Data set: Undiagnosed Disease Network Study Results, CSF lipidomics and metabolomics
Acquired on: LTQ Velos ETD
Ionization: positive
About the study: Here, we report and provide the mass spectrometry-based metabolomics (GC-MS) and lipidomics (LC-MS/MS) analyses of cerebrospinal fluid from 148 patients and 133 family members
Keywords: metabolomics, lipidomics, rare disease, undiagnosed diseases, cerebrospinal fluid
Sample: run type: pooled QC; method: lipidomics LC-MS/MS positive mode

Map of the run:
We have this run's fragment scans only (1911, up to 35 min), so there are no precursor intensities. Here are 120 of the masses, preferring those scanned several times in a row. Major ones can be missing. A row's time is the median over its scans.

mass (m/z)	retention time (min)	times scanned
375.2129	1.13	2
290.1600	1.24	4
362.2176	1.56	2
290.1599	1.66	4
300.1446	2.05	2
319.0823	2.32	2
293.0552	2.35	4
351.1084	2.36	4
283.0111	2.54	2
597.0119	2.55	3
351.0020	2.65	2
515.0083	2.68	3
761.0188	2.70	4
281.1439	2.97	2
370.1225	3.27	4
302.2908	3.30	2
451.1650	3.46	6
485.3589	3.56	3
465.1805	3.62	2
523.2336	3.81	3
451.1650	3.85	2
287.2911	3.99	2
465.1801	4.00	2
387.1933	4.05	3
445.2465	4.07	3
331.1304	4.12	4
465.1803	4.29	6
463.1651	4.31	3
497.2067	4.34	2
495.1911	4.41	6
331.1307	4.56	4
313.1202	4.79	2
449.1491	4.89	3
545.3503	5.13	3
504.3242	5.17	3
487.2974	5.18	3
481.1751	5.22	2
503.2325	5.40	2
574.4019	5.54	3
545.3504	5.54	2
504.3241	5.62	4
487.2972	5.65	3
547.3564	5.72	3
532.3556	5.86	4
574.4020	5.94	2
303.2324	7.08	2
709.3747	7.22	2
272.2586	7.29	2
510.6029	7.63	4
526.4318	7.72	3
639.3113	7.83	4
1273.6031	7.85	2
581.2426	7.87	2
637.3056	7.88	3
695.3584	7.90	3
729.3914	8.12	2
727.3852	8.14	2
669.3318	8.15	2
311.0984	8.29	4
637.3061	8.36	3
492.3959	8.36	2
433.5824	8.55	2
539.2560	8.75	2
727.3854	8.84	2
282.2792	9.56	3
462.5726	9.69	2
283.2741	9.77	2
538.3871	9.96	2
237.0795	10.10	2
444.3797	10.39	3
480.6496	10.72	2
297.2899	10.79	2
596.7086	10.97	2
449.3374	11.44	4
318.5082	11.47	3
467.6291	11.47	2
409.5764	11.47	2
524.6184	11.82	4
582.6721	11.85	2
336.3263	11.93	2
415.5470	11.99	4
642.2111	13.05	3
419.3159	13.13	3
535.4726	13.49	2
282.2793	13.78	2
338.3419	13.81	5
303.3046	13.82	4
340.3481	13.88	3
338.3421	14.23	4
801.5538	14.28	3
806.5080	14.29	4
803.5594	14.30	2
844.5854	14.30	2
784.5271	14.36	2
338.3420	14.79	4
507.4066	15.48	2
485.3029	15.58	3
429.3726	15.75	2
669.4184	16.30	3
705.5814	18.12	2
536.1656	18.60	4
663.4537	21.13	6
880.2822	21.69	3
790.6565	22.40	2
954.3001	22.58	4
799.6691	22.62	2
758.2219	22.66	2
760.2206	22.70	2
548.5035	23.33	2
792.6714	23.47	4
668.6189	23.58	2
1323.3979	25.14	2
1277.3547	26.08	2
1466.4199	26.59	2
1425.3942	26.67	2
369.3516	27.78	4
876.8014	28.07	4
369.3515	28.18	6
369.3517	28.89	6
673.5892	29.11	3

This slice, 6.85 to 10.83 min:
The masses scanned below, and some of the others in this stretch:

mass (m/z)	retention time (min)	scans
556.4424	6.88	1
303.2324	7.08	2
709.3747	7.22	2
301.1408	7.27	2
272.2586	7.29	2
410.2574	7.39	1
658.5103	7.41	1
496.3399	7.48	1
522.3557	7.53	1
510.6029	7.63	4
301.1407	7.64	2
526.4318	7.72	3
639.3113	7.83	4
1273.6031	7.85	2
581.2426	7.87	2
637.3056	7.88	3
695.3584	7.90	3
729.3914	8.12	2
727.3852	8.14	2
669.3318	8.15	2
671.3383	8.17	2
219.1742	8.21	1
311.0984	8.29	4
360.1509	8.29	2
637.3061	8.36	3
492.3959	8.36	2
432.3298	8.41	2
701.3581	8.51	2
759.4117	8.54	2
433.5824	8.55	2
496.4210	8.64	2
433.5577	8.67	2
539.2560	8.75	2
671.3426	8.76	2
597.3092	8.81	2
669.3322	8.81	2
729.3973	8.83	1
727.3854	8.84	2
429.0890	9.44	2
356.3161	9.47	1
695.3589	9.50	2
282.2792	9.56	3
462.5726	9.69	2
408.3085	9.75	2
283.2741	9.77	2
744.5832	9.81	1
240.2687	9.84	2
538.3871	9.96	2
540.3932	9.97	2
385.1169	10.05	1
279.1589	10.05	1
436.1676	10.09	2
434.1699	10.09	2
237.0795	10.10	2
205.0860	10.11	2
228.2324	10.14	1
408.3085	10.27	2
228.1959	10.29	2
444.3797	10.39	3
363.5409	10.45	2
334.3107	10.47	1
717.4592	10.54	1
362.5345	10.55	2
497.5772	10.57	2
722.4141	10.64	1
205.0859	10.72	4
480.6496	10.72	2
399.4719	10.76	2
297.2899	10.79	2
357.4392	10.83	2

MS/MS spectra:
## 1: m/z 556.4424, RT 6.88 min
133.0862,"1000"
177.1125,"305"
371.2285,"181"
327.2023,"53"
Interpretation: [M+NH4]+ of C28H58O9; a weak lead is Octaethylene glycol monododecyl ether, CCCCCCCCCCCCOCCOCCOCCOCCOCCOCCOCCOCCO or something close to it.
Peak formulas, by exact mass: 133.0862: C6H13O3+; 177.1125: C8H17O4+; 327.2023: C14H31O8+; 371.2285: C16H35O9+

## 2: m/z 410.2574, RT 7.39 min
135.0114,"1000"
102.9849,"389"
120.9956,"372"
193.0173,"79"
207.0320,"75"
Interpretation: Tentative composition C19H40NO6S+.
Ranked candidates for C19H36O6S [M+NH4]+: CCCCCCCCCCCCOC(=O)CCS(=O)(=O)CCC(=O)OC (in silico) (15%); none of these (85%)
Peak formulas, by exact mass: 102.9849: C3H3O2S+; 120.9956: C3H5O3S+; 135.0114: C4H7O3S+; 193.0173: C6H9O5S+; 207.0320: C7H11O5S+

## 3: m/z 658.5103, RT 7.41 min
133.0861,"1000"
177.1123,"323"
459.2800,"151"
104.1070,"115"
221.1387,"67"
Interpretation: Ion C33H72NO11+, likely [M+NH4]+ of C33H68O11; structure open.
Ranked candidates for C33H68O11 [M+NH4]+: CCCCCCCCCCCC(C)OCCOCCOCCOCCOCCOCCOCCOCCOCCOCCO (13%); C13-Alcohol-10-ethoxylate, CCCCCCCCCCCCCOCCOCCOCCOCCOCCOCCOCCOCCOCCOCCO (11%); none of these (76%)
Peak formulas, by exact mass: 133.0861: C6H13O3+; 177.1123: C8H17O4+; 221.1387: C10H21O5+; 459.2800: C20H43O11+

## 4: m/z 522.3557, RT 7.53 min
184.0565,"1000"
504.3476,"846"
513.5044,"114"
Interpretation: Tentative composition C26H53NO7P+.

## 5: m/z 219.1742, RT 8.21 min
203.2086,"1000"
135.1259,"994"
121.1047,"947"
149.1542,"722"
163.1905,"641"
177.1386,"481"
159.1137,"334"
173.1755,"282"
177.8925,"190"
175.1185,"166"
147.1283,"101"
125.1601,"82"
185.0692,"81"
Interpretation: Tentative composition C15H23O+. This scan alone may not settle the call.

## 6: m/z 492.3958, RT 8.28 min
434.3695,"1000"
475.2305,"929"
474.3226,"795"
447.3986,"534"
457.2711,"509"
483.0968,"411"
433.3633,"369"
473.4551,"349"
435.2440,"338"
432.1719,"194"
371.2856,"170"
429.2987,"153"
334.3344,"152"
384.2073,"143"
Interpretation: No annotation.

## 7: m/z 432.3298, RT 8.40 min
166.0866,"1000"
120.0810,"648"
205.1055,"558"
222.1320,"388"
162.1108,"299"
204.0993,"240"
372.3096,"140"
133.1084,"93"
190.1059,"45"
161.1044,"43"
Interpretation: Losses from the precursor: C2H4O2 to 372.3096. By mass alone: 166.0866 C9H12NO2+, 120.0810 C8H10N+. Commonly read as 120.0810 (phenylalanine immonium), though other structures fit.

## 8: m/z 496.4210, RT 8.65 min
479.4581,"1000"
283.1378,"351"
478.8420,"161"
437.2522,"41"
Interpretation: Ion formula C26H58NO7+; adduct and structure open. This scan alone may not settle the call. Some main peaks are unassigned, so the spectrum may be mixed.

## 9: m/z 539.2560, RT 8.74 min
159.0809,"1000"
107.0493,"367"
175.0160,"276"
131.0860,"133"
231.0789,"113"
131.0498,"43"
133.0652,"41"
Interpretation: By mass alone: 131.0860 C10H11+, 107.0493 C7H7O+. Tentative formulas, best first: C31H40O6P+, score 0.49.

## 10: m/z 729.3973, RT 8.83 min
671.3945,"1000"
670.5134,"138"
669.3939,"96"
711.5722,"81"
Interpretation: Not annotated.

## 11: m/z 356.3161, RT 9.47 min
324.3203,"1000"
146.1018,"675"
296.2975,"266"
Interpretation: Tentative composition C21H42NO3+. Some main peaks are unassigned, so the spectrum may be mixed.

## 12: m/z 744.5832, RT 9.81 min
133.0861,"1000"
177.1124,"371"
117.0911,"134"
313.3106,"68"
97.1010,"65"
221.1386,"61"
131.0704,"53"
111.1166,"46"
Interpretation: [M+NH4]+ of C38H78O12; a weak lead is CCCCCCCCCCCCCCCCOCCOCCOCCOCCOCCOCCOCCOCCOCCOCCOCCO or something close to it. Likely class: Organooxygen compounds.
Peak formulas, by exact mass: 97.1010: C7H13+; 111.1166: C8H15+; 117.0911: C6H13O2+; 131.0704: C6H11O3+; 133.0861: C6H13O3+; 177.1124: C8H17O4+; 221.1386: C10H21O5+; 313.3106: C20H41O2+

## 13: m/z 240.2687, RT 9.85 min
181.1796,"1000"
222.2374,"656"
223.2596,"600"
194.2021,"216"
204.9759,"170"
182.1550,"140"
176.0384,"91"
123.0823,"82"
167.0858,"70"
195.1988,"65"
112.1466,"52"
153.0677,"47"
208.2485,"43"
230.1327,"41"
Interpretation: Ion formula C16H34N+; adduct and structure open. This scan alone may not settle the call.

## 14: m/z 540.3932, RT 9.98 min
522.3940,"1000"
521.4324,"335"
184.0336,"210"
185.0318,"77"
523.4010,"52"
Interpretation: Tentative composition C27H57NO7P+. The selected precursor is its M+2 isotope peak.

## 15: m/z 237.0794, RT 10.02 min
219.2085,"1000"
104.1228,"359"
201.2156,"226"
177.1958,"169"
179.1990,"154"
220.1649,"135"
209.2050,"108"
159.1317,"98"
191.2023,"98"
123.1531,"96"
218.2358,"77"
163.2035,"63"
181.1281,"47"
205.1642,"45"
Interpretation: Tentative composition C12H14ClN2O+. This scan alone may not settle the call. Some main peaks are unassigned, so the spectrum may be mixed.

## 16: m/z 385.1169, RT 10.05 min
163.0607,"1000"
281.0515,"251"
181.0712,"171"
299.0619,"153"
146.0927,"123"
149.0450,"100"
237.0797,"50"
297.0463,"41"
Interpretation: By mass alone: 163.0607 C6H11O5+, 149.0450 C5H9O5+, 146.0927 C5H12N3O2+. Commonly read as 163.0607 (hexose oxonium), though other structures fit.

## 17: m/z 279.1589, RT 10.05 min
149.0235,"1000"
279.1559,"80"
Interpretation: Ion C16H23O4+, likely [M+H]+ of C16H22O4; structure open. Likely class: Benzene and substituted derivatives.
Ranked candidates for C16H22O4 [M+H]+: Diisobutyl phthalate, CC(C)COC(=O)c1ccccc1C(=O)OCC(C)C (13%); Octyl hydrogen phthalate, CCCCCCCCOC(=O)c1ccccc1C(=O)O (8%); Dibutyl phthalate, CCCCOC(=O)c1ccccc1C(=O)OCCCC (8%); none of these (71%)
Peak formulas, by exact mass: 149.0235: C8H5O3+

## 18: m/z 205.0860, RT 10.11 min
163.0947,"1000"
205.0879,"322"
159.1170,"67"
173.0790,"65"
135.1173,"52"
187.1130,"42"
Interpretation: Tentative composition C12H13O3+. This scan alone may not settle the call.

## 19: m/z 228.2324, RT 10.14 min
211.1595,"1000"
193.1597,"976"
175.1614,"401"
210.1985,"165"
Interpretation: Tentative composition C14H30NO+. This scan alone may not settle the call. Some main peaks are unassigned, so the spectrum may be mixed.

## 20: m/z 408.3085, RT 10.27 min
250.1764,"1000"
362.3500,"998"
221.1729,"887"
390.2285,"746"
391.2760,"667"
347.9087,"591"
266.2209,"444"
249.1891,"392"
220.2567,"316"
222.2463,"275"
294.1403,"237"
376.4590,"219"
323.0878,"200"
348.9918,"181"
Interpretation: Tentative composition C22H43NNaO4+. This scan alone may not settle the call.

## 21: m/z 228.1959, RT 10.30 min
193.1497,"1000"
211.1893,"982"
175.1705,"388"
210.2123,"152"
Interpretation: Ion formula C13H26NO2+; adduct and structure open. Some main peaks are unassigned, so the spectrum may be mixed.

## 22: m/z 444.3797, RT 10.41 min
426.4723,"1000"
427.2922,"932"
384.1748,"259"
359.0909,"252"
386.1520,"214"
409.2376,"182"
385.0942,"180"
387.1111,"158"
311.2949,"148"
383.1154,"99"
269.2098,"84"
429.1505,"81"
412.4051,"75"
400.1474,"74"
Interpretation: Reads as siloxane background ion. This scan alone may not settle the call.

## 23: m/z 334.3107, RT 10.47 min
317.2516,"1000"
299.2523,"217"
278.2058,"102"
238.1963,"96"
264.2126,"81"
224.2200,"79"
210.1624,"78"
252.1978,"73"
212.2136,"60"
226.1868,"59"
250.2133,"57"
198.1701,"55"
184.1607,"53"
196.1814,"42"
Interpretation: Ion formula C22H40NO+; adduct and structure open. This scan alone may not settle the call. Some main peaks are unassigned, so the spectrum may be mixed.

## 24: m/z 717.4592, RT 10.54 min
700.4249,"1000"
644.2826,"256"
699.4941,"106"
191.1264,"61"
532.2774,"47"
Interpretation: Tentative composition C42H61N4O6+. This scan alone may not settle the call.

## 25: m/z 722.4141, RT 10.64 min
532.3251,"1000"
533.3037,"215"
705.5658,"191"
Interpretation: Tentative composition C42H57N3NaO6+. This scan alone may not settle the call.

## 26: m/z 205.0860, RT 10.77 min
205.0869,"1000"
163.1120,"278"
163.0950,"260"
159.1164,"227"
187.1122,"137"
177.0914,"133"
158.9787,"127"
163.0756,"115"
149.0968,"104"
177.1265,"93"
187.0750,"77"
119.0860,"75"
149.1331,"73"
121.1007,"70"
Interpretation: Tentative composition C12H13O3+. This scan alone may not settle the call.

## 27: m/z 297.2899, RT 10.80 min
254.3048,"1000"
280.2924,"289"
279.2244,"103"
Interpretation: Ion formula C18H37N2O+; adduct and structure open. This scan alone may not settle the call. Some main peaks are unassigned, so the spectrum may be mixed.

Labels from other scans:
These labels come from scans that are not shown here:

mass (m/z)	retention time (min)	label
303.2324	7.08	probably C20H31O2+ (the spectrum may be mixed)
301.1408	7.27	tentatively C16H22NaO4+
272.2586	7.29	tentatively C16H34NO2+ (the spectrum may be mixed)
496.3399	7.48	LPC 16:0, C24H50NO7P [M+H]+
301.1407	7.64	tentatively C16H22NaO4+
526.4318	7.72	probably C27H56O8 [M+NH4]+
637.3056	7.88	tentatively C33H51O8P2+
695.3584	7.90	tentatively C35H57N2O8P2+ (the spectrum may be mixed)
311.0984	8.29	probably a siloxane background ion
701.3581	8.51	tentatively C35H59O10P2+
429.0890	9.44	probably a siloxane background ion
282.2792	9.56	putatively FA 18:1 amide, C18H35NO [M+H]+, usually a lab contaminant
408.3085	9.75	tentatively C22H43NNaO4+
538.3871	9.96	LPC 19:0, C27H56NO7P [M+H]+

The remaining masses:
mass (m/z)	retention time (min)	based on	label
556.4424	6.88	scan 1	tentatively Octaethylene glycol monododecyl ether or an isomer, C28H58O9 [M+NH4]+, usually a lab contaminant
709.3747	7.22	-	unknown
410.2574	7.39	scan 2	tentatively C19H40NO6S+
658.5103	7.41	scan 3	probably C33H68O11 [M+NH4]+
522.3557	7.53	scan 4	tentatively C26H53NO7P+
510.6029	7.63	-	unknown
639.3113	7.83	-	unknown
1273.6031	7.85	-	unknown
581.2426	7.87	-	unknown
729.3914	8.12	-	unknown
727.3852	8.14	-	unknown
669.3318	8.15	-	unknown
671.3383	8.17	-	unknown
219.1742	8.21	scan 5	tentatively C15H23O+
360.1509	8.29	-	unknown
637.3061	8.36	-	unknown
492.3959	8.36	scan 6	unknown
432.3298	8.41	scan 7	unknown
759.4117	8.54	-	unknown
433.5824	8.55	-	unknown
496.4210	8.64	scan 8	probably C26H58NO7+ (the spectrum may be mixed)
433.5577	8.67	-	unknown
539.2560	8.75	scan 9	unknown
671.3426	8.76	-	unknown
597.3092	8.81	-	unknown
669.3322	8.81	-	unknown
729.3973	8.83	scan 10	unknown
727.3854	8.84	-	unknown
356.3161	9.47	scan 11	tentatively C21H42NO3+ (the spectrum may be mixed)
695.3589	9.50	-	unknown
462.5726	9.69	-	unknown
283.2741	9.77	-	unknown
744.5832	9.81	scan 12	tentatively CCCCCCCCCCCCCCCCOCCOCCOCCOCCOCCOCCOCCOCCOCCOCCOCCO or an isomer, C38H78O12 [M+NH4]+, usually a lab contaminant
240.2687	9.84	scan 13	probably C16H34N+
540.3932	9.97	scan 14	perhaps an isotope peak of C27H57NO7P+
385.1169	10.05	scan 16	unknown
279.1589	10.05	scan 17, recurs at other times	probably C16H22O4 [M+H]+ (perhaps background, or a peak's tail)
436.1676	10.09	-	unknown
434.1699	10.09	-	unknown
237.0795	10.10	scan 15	tentatively C12H14ClN2O+ (the spectrum may be mixed)
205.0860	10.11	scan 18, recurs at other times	tentatively C12H13O3+ (perhaps background, or a peak's tail)
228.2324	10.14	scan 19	tentatively C14H30NO+ (the spectrum may be mixed)
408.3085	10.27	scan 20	tentatively C22H43NNaO4+
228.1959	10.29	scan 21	probably C13H26NO2+ (the spectrum may be mixed)
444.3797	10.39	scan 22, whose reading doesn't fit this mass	unknown
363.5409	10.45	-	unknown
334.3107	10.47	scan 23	probably C22H40NO+ (the spectrum may be mixed)
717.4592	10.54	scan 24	tentatively C42H61N4O6+
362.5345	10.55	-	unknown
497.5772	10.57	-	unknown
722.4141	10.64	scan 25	tentatively C42H57N3NaO6+
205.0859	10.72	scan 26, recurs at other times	tentatively C12H13O3+ (perhaps background, or a peak's tail)
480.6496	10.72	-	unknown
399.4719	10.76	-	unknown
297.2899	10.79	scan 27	probably C18H37N2O+ (the spectrum may be mixed)
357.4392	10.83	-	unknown